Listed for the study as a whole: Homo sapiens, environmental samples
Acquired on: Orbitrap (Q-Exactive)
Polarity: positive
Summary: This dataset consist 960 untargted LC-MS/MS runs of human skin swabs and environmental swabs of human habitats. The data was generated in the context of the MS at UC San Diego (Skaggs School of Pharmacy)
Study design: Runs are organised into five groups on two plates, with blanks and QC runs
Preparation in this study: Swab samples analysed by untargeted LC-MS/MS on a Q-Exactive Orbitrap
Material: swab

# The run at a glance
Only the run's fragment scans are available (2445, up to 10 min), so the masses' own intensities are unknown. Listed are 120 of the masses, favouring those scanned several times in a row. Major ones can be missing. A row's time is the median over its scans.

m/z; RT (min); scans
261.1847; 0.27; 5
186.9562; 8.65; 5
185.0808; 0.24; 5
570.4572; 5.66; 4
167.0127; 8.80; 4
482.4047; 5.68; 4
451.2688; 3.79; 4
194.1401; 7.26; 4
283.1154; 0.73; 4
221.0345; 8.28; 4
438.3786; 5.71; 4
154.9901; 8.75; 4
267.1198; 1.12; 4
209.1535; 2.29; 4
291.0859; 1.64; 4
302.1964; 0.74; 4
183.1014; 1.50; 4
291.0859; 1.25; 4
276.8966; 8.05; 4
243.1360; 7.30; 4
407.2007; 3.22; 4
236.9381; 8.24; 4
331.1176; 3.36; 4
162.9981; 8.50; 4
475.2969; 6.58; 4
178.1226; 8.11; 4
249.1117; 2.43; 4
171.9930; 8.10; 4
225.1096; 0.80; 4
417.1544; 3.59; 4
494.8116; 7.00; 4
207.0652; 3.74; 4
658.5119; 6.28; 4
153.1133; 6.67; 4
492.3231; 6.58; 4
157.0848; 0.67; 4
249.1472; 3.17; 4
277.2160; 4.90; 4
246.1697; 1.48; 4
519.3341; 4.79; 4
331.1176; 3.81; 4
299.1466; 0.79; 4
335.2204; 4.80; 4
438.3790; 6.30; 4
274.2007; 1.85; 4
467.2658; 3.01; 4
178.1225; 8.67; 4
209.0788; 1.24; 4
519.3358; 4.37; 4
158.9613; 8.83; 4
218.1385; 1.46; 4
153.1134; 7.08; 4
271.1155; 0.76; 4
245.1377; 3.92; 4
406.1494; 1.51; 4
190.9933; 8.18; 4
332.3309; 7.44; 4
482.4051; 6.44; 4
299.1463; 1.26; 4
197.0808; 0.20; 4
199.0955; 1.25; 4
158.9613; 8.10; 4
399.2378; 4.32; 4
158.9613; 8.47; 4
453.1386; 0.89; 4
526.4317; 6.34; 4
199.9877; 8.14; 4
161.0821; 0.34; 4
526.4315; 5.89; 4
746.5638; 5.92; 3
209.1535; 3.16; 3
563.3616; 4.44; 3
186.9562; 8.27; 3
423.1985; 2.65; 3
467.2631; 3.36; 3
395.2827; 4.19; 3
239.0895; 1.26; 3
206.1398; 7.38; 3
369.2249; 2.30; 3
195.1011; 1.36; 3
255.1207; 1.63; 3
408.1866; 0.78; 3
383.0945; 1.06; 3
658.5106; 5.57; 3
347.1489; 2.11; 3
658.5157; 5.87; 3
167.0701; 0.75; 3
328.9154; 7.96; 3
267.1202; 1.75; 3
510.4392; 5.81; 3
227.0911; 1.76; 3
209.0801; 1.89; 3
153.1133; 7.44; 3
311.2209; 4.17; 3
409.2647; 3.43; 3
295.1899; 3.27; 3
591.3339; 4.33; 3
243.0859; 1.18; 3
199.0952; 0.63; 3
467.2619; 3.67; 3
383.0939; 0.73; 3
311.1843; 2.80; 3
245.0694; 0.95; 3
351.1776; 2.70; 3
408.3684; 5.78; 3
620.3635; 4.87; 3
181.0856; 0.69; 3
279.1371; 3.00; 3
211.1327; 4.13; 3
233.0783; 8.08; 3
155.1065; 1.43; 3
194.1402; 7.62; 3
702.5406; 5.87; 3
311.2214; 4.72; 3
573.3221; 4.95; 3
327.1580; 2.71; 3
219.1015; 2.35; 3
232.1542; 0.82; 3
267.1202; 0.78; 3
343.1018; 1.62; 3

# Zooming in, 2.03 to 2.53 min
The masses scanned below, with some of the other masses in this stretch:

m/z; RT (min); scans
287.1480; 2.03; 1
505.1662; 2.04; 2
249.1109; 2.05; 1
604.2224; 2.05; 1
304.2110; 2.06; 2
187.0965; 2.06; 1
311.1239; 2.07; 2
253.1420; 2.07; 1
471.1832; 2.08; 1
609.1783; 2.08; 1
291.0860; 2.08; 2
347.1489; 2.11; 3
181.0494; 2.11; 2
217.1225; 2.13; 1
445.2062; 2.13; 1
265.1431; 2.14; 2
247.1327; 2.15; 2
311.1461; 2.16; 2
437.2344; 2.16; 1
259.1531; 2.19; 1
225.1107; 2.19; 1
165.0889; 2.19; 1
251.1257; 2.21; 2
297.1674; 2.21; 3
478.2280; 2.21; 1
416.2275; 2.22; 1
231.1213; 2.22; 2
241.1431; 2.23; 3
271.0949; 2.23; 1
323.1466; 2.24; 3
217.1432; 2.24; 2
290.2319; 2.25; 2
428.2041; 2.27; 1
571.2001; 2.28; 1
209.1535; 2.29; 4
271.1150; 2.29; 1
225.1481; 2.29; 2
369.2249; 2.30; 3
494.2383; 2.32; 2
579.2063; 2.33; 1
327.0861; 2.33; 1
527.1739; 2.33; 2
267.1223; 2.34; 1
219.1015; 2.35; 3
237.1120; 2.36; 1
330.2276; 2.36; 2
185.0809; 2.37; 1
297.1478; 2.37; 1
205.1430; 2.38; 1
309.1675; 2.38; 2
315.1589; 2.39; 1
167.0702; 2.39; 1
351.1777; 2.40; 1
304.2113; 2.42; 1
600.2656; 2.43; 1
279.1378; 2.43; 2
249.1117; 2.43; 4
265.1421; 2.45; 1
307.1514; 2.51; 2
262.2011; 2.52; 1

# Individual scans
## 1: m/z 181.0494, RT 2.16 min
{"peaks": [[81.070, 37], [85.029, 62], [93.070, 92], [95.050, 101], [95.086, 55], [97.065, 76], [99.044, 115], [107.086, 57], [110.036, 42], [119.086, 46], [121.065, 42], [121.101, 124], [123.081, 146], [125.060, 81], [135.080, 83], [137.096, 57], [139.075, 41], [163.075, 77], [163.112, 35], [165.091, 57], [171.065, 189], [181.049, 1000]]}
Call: Ion formula C9H9O4+; adduct and structure open.

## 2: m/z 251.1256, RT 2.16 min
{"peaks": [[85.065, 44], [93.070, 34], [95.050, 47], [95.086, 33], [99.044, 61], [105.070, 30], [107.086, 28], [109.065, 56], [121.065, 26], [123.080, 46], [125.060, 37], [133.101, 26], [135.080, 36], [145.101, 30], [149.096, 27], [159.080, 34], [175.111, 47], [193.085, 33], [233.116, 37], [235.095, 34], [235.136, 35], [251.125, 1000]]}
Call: Best ion formula, uncertain: C12H20NaO4+. A better scan would help confirm this. (p = 0.76).
Peaks: 85.065 C5H9O+; 93.070 C7H9+; 95.050 C6H7O+; 95.086 C7H11+; 99.044 C5H7O2+; 105.070 C8H9+; 107.086 C8H11+; 109.065 C7H9O+; 121.065 C8H9O+; 125.060 C7H9O2+; 145.101 C11H13+; 159.080 C11H11O+; 175.111 C12H15O+; 193.085 C9H14NaO3+; 233.116 C12H18NaO3+; 235.095 C11H16NaO4+; 251.125 C12H20NaO4+ precursor

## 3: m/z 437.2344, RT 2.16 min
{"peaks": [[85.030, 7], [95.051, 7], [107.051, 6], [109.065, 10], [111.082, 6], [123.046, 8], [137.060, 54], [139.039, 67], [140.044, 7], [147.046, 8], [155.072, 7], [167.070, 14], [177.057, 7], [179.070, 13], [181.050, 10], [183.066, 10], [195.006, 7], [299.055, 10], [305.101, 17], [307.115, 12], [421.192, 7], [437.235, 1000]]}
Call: [M+Na]+ of C18H38O10; best candidate, uncertain: Nonaethylene glycol, OCCOCCOCCOCCOCCOCCOCCOCCOCCO. This ion alone may not settle the call. (p = 0.56).
Peaks: 109.065 C7H9O+; 137.060 C8H9O2+; 139.039 C7H7O3+; 167.070 C9H11O3+; 179.070 C10H11O3+; 181.050 C9H9O4+; 183.066 C9H11O4+; 437.235 C18H38NaO10+ precursor

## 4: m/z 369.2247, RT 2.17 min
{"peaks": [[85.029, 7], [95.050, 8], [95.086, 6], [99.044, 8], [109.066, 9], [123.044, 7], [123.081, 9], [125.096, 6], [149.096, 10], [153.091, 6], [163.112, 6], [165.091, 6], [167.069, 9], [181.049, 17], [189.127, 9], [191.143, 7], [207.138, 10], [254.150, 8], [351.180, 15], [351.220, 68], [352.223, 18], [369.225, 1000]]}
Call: Ion formula C18H34NaO6+; adduct and structure open. A better scan would help confirm this.

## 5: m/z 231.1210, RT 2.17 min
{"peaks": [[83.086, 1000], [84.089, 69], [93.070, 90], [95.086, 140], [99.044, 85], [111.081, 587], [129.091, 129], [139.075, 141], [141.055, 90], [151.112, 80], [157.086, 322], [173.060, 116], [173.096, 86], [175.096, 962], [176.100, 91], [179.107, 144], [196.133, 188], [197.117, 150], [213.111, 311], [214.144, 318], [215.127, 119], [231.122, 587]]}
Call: Best ion formula, uncertain: C11H19O5+. A better scan would help confirm this. (p = 0.83).
Possible structures for C11H18O5 [M+H]+ (probability): 8-(oxiran-2-ylmethoxy)-8-oxooctanoic acid, O=C(O)CCCCCCC(=O)OCC1CO1: 0.18; something else: 0.82
Peaks: 83.086 C6H11+; 93.070 C7H9+; 95.086 C7H11+; 99.044 C5H7O2+; 111.081 C7H11O+; 129.091 C7H13O2+; 139.075 C8H11O2+; 141.055 C7H9O3+; 151.112 C10H15O+; 157.086 C8H13O3+; 175.096 C8H15O4+; 213.111 C11H17O4+; 231.122 C11H19O5+ precursor

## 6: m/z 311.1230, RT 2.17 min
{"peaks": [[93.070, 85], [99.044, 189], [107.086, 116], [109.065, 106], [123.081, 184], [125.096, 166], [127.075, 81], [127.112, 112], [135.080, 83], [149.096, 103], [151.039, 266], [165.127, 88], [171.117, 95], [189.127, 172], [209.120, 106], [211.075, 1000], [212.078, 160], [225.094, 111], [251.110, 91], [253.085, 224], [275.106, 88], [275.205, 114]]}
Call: Low-mass fragments fit 171.117 C13H15+, 109.065 C7H9O+, 107.086 C8H11+, 99.044 C5H7O2+, 93.070 C7H9+. Formula candidates: C14H19N2O6+ 0.14.

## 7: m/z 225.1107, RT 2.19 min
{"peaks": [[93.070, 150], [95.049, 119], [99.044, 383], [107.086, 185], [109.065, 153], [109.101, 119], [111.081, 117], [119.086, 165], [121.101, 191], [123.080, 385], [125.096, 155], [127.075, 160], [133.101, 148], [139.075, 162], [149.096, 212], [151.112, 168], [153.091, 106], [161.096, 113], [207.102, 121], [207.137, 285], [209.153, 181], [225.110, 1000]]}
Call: Neutral losses: H2O to 207.102, CH2O2 + H2O to 161.096, C2H2O3 to 151.112. Low-mass fragments fit 119.086 C9H11+, 109.101 C8H13+, 109.065 C7H9O+, 107.086 C8H11+, 99.044 C5H7O2+, 95.049 C6H7O+, 93.070 C7H9+.

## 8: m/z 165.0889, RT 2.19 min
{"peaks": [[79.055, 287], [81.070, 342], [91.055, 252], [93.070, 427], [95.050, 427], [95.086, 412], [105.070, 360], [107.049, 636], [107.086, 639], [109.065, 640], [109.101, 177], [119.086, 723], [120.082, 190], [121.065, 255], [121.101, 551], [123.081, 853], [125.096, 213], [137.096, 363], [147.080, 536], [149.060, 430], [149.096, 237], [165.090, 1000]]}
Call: Low-mass fragments fit 109.101 C8H13+, 109.065 C7H9O+, 107.049 C7H7O+, 95.086 C7H11+, 95.050 C6H7O+, 93.070 C7H9+, 91.055 C7H7+, 81.070 C6H9+.

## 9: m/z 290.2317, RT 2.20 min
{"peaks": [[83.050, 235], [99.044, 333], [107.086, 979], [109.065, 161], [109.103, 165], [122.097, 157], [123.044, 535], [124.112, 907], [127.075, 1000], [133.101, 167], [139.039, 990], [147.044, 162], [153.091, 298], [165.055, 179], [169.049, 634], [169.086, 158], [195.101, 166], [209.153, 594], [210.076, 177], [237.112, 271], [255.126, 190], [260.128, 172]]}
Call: Ion C15H32NO4+, likely [M+H]+ of C15H31NO4; structure open. A better scan would help confirm this. (p = 0.72).
Peaks: 83.050 C5H7O+; 99.044 C5H7O2+; 107.086 C8H11+; 109.065 C7H9O+; 122.097 C8H12N+; 123.044 C7H7O2+; 124.112 C8H14N+; 127.075 C7H11O2+; 209.153 C13H21O2+

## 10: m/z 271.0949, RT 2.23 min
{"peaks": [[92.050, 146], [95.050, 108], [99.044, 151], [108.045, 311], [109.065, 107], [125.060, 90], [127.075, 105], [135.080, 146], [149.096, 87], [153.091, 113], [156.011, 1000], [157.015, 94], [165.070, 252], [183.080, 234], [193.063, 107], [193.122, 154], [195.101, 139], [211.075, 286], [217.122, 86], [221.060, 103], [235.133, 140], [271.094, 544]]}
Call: Best ion formula, uncertain: C14H16NaO4+. This ion alone may not settle the call.

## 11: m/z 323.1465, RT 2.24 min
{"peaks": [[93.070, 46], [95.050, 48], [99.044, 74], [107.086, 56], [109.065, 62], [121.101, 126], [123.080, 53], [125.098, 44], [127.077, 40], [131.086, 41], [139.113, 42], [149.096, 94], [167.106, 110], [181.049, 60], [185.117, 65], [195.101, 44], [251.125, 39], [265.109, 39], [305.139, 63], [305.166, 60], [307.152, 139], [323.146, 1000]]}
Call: Ion formula C15H24NaO6+; adduct and structure open. A better scan would help confirm this. (p = 0.90).
Peaks: 93.070 C7H9+; 95.050 C6H7O+; 99.044 C5H7O2+; 107.086 C8H11+; 109.065 C7H9O+; 131.086 C10H11+; 167.106 C10H15O2+; 181.049 C9H9O4+; 185.117 C10H17O3+; 195.101 C11H15O3+; 251.125 C12H20NaO4+; 323.146 C15H24NaO6+ precursor

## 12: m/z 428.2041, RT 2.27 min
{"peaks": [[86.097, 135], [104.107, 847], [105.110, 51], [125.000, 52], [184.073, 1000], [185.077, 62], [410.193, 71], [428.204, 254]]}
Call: Likely the lipid LPC 9:1;O2 (C17H34NO9P, [M+H]+). (p = 0.78).
Peaks: 86.097 C5H12N+; 104.107 C5H14NO+; 125.000 C2H6O4P+; 184.073 C5H15NO4P+; 410.193 C17H33NO8P+; 428.204 C17H35NO9P+ precursor

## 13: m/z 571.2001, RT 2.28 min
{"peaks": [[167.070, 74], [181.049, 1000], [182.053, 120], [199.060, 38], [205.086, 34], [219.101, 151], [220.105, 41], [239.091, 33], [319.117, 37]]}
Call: Ion C26H35O14+, likely [M+H]+ of C26H34O14; structure open. (p = 0.88).
Peaks: 167.070 C9H11O3+; 181.049 C9H9O4+; 219.101 C13H15O3+

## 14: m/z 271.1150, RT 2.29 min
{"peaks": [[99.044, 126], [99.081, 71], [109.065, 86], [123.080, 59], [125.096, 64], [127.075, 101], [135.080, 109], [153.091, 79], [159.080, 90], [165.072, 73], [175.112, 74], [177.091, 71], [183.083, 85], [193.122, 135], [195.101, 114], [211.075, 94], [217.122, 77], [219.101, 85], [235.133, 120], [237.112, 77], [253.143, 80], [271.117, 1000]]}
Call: Best ion formula, uncertain: C11H20NaO6+. This ion alone may not settle the call. (p = 0.81).
Peaks: 99.044 C5H7O2+; 99.081 C6H11O+; 109.065 C7H9O+; 127.075 C7H11O2+; 177.091 C11H13O2+; 195.101 C11H15O3+; 271.117 C11H20NaO6+ precursor

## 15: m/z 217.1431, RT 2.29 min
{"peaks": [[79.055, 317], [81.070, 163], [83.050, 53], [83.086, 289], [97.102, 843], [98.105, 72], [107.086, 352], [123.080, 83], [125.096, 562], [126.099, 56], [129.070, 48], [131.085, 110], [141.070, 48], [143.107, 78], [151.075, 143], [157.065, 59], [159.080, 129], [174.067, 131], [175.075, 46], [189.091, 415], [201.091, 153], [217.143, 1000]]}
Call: Ion C11H21O4+, likely [M+H]+ of C11H20O4; structure open. (p = 0.81).
Peaks: 79.055 C6H7+; 81.070 C6H9+; 83.050 C5H7O+; 83.086 C6H11+; 97.102 C7H13+; 107.086 C8H11+; 129.070 C10H9+; 131.085 C10H11+; 143.107 C8H15O2+; 151.075 C9H11O2+; 217.143 C11H21O4+ precursor

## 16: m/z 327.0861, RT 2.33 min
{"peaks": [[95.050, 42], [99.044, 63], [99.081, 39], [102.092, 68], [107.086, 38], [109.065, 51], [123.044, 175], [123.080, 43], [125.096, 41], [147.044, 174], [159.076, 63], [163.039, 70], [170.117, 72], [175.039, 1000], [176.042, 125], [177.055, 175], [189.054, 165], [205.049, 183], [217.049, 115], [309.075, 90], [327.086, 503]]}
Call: Ion formula C18H15O6+; adduct and structure open. (p = 1.00).
Peaks: 95.050 C6H7O+; 99.044 C5H7O2+; 109.065 C7H9O+; 123.044 C7H7O2+; 147.044 C9H7O2+; 163.039 C9H7O3+; 175.039 C10H7O3+; 177.055 C10H9O3+; 189.054 C11H9O3+; 205.049 C11H9O4+; 217.049 C12H9O4+; 309.075 C18H13O5+; 327.086 C18H15O6+ precursor

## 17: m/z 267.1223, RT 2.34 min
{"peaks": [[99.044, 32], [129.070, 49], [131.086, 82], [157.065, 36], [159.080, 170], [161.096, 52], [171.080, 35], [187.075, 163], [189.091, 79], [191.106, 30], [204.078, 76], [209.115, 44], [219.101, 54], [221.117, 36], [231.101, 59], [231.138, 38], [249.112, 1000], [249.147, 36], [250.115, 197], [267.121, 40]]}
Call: Ion C14H19O5+, likely [M+H]+ of C14H18O5; structure open. (p = 0.95).
Peaks: 129.070 C10H9+; 131.086 C10H11+; 159.080 C11H11O+; 161.096 C11H13O+; 187.075 C12H11O2+; 189.091 C12H13O2+; 219.101 C13H15O3+; 231.101 C14H15O3+; 249.112 C14H17O4+; 267.121 C14H19O5+ precursor

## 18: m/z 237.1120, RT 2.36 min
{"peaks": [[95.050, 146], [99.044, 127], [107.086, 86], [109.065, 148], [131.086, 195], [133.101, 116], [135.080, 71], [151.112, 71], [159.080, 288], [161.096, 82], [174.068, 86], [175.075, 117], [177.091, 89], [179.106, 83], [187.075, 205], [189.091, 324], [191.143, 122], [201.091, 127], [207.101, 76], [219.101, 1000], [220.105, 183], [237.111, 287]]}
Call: Ion formula C13H17O4+; adduct and structure open. (p = 0.99).
Peaks: 95.050 C6H7O+; 99.044 C5H7O2+; 107.086 C8H11+; 109.065 C7H9O+; 131.086 C10H11+; 151.112 C10H15O+; 159.080 C11H11O+; 161.096 C11H13O+; 175.075 C11H11O2+; 177.091 C11H13O2+; 179.106 C11H15O2+; 187.075 C12H11O2+; 189.091 C12H13O2+; 201.091 C13H13O2+; 207.101 C12H15O3+; 219.101 C13H15O3+; 237.111 C13H17O4+ precursor

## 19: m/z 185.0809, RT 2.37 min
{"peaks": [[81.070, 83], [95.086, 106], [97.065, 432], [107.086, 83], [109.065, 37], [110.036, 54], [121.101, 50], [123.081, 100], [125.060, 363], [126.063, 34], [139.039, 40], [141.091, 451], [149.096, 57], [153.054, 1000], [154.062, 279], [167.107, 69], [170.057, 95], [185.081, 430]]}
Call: Ion C9H13O4+, likely [M+H]+ of C9H12O4; structure open. (p = 0.98).
Peaks: 81.070 C6H9+; 95.086 C7H11+; 97.065 C6H9O+; 107.086 C8H11+; 125.060 C7H9O2+; 141.091 C8H13O2+; 153.054 C8H9O3+; 154.062 C8H10O3+•; 185.081 C9H13O4+ precursor

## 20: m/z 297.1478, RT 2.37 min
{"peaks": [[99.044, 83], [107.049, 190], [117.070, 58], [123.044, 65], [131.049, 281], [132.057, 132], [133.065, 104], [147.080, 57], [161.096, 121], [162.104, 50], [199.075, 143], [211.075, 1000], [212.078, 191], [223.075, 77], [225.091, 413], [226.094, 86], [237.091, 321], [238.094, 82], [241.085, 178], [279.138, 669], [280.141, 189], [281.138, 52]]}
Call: Ion formula C19H21O3+; adduct and structure open. (p = 1.00).
Peaks: 99.044 C5H7O2+; 107.049 C7H7O+; 117.070 C9H9+; 123.044 C7H7O2+; 131.049 C9H7O+; 132.057 C9H8O+•; 133.065 C9H9O+; 147.080 C10H11O+; 161.096 C11H13O+; 199.075 C13H11O2+; 211.075 C14H11O2+; 223.075 C15H11O2+; 225.091 C15H13O2+; 237.091 C16H13O2+; 241.085 C15H13O3+; 279.138 C19H19O2+

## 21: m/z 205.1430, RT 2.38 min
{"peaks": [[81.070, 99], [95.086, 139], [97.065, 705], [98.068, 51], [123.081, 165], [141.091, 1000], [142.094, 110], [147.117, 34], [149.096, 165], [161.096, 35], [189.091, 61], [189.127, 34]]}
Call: Ion C10H21O4+, likely [M+H]+ of C10H20O4; structure open. (p = 0.96).
Peaks: 81.070 C6H9+; 95.086 C7H11+; 97.065 C6H9O+; 141.091 C8H13O2+

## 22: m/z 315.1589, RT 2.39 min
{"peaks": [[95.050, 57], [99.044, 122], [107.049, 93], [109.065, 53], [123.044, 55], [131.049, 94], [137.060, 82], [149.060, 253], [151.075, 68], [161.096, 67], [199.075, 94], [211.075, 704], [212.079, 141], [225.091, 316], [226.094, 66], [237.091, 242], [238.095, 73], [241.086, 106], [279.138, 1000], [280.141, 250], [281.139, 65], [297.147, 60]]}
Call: Ion formula C19H23O4+; adduct and structure open. (p = 1.00).
Peaks: 95.050 C6H7O+; 99.044 C5H7O2+; 107.049 C7H7O+; 109.065 C7H9O+; 123.044 C7H7O2+; 131.049 C9H7O+; 137.060 C8H9O2+; 149.060 C9H9O2+; 151.075 C9H11O2+; 161.096 C11H13O+; 199.075 C13H11O2+; 211.075 C14H11O2+; 225.091 C15H13O2+; 237.091 C16H13O2+; 241.086 C15H13O3+; 279.138 C19H19O2+; 297.147 C19H21O3+

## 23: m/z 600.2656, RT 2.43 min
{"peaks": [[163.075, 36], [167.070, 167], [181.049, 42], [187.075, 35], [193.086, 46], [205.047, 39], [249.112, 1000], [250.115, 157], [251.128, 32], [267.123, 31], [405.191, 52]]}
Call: Tentative: Lyoniresinol 9'-glucoside (C28H38O13, [M+NH4]+), COc1cc(C2c3c(cc(OC)c(O)c3OC)CC(CO)C2COC2OC(CO)C(O)C(O)C2O)cc(OC)c1O, or a close isomer. Ambiguous: COc1cc(C2c3cc(OC)c(OC4OC(CO)C(O)C(O)C4O)c(OC)c3CC(CO)C2CO)cc(OC)c1O fits too.
Peaks: 167.070 C9H11O3+; 187.075 C12H11O2+; 249.112 C14H17O4+; 251.128 C14H19O4+; 267.123 C14H19O5+

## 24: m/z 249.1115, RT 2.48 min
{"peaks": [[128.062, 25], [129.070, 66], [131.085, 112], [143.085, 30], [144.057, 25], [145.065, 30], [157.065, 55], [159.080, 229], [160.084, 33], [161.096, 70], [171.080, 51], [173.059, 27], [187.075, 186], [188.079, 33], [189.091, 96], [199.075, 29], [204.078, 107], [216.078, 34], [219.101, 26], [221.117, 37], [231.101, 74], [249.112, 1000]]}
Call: Ion formula C14H17O4+; adduct and structure open. (p = 1.00).
Peaks: 128.062 C10H8+•; 129.070 C10H9+; 131.085 C10H11+; 143.085 C11H11+; 144.057 C10H8O+•; 145.065 C10H9O+; 157.065 C11H9O+; 159.080 C11H11O+; 161.096 C11H13O+; 171.080 C12H11O+; 173.059 C11H9O2+; 187.075 C12H11O2+; 189.091 C12H13O2+; 199.075 C13H11O2+; 204.078 C12H12O3+•; 216.078 C13H12O3+•; 219.101 C13H15O3+; 221.117 C13H17O3+; 231.101 C14H15O3+; 249.112 C14H17O4+ precursor

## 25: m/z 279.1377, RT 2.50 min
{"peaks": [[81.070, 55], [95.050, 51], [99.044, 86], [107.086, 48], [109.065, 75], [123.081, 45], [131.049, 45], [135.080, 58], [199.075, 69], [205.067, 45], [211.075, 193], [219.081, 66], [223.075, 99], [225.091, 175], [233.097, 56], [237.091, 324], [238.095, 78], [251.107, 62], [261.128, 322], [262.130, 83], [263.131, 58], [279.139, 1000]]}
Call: Ion formula C19H19O2+; adduct and structure open. (p = 1.00).
Peaks: 81.070 C6H9+; 95.050 C6H7O+; 99.044 C5H7O2+; 107.086 C8H11+; 109.065 C7H9O+; 131.049 C9H7O+; 199.075 C13H11O2+; 211.075 C14H11O2+; 219.081 C16H11O+; 223.075 C15H11O2+; 225.091 C15H13O2+; 233.097 C17H13O+; 237.091 C16H13O2+; 251.107 C17H15O2+; 261.128 C19H17O+; 279.139 C19H19O2+ precursor

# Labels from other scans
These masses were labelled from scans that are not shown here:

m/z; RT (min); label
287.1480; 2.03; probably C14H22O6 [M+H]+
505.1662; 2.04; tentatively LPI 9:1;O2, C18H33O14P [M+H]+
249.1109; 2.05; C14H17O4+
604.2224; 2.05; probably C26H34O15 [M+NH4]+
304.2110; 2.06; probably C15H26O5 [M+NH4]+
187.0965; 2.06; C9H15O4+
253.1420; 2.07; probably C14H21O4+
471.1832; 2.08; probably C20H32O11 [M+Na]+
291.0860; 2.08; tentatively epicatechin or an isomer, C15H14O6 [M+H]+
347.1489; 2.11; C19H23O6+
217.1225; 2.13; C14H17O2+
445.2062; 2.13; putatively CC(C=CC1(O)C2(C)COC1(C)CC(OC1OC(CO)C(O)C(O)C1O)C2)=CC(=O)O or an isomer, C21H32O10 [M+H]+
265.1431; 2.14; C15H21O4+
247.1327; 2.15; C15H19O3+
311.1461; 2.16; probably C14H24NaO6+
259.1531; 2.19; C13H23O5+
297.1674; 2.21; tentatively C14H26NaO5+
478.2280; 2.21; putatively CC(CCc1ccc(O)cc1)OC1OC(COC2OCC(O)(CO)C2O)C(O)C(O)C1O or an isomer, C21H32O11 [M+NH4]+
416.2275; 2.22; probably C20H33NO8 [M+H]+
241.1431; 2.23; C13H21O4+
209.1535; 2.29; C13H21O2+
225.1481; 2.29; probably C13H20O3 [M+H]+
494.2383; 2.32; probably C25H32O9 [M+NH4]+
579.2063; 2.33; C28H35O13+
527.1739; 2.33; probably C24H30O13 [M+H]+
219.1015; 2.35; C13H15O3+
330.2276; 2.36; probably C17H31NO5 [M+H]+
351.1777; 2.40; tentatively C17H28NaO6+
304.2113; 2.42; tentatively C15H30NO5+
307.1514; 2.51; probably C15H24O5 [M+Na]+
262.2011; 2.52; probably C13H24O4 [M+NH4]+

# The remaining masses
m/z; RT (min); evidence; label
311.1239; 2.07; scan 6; unlabelled
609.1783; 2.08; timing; probably [M+Na]+ of the molecule that gives 604.2224 (C26H34O15)
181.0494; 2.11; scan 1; probably C9H9O4+
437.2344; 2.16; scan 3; tentatively Nonaethylene glycol, C18H38O10 [M+Na]+, usually a lab contaminant
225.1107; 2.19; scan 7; unlabelled
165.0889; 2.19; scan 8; unlabelled
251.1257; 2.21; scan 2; tentatively C12H20NaO4+
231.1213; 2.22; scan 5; tentatively C11H19O5+
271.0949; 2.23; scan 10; tentatively C14H16NaO4+
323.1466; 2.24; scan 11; probably C15H24NaO6+
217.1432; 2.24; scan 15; probably C11H20O4 [M+H]+
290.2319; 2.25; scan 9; probably C15H31NO4 [M+H]+
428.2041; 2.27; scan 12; likely LPC 9:1;O2, C17H34NO9P [M+H]+
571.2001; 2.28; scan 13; probably C26H34O14 [M+H]+
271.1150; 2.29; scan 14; tentatively C11H20NaO6+
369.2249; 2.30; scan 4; probably C18H34NaO6+
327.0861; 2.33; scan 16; C18H15O6+
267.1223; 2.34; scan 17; probably C14H18O5 [M+H]+
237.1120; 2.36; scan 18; C13H17O4+
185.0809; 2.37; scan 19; probably C9H12O4 [M+H]+
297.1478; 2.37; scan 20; C19H21O3+
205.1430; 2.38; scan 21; probably C10H20O4 [M+H]+
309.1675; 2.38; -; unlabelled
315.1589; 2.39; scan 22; C19H23O4+
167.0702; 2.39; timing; probably [M+H-H2O]+ of the molecule that gives 185.0809 (C9H12O4)
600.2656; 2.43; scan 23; tentatively Lyoniresinol 9'-glucoside or an isomer, C28H38O13 [M+NH4]+
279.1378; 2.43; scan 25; C19H19O2+
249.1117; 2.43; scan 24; C14H17O4+
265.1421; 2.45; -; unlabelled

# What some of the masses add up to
- At 2.05 min, 2 masses probably come from one molecule, C26H34O15: 604.2224 [M+NH4]+ and 609.1783 [M+Na]+.
- At 2.37 min, 2 masses probably come from one molecule, C9H12O4: 185.0809 [M+H]+ and 167.0702 [M+H-H2O]+.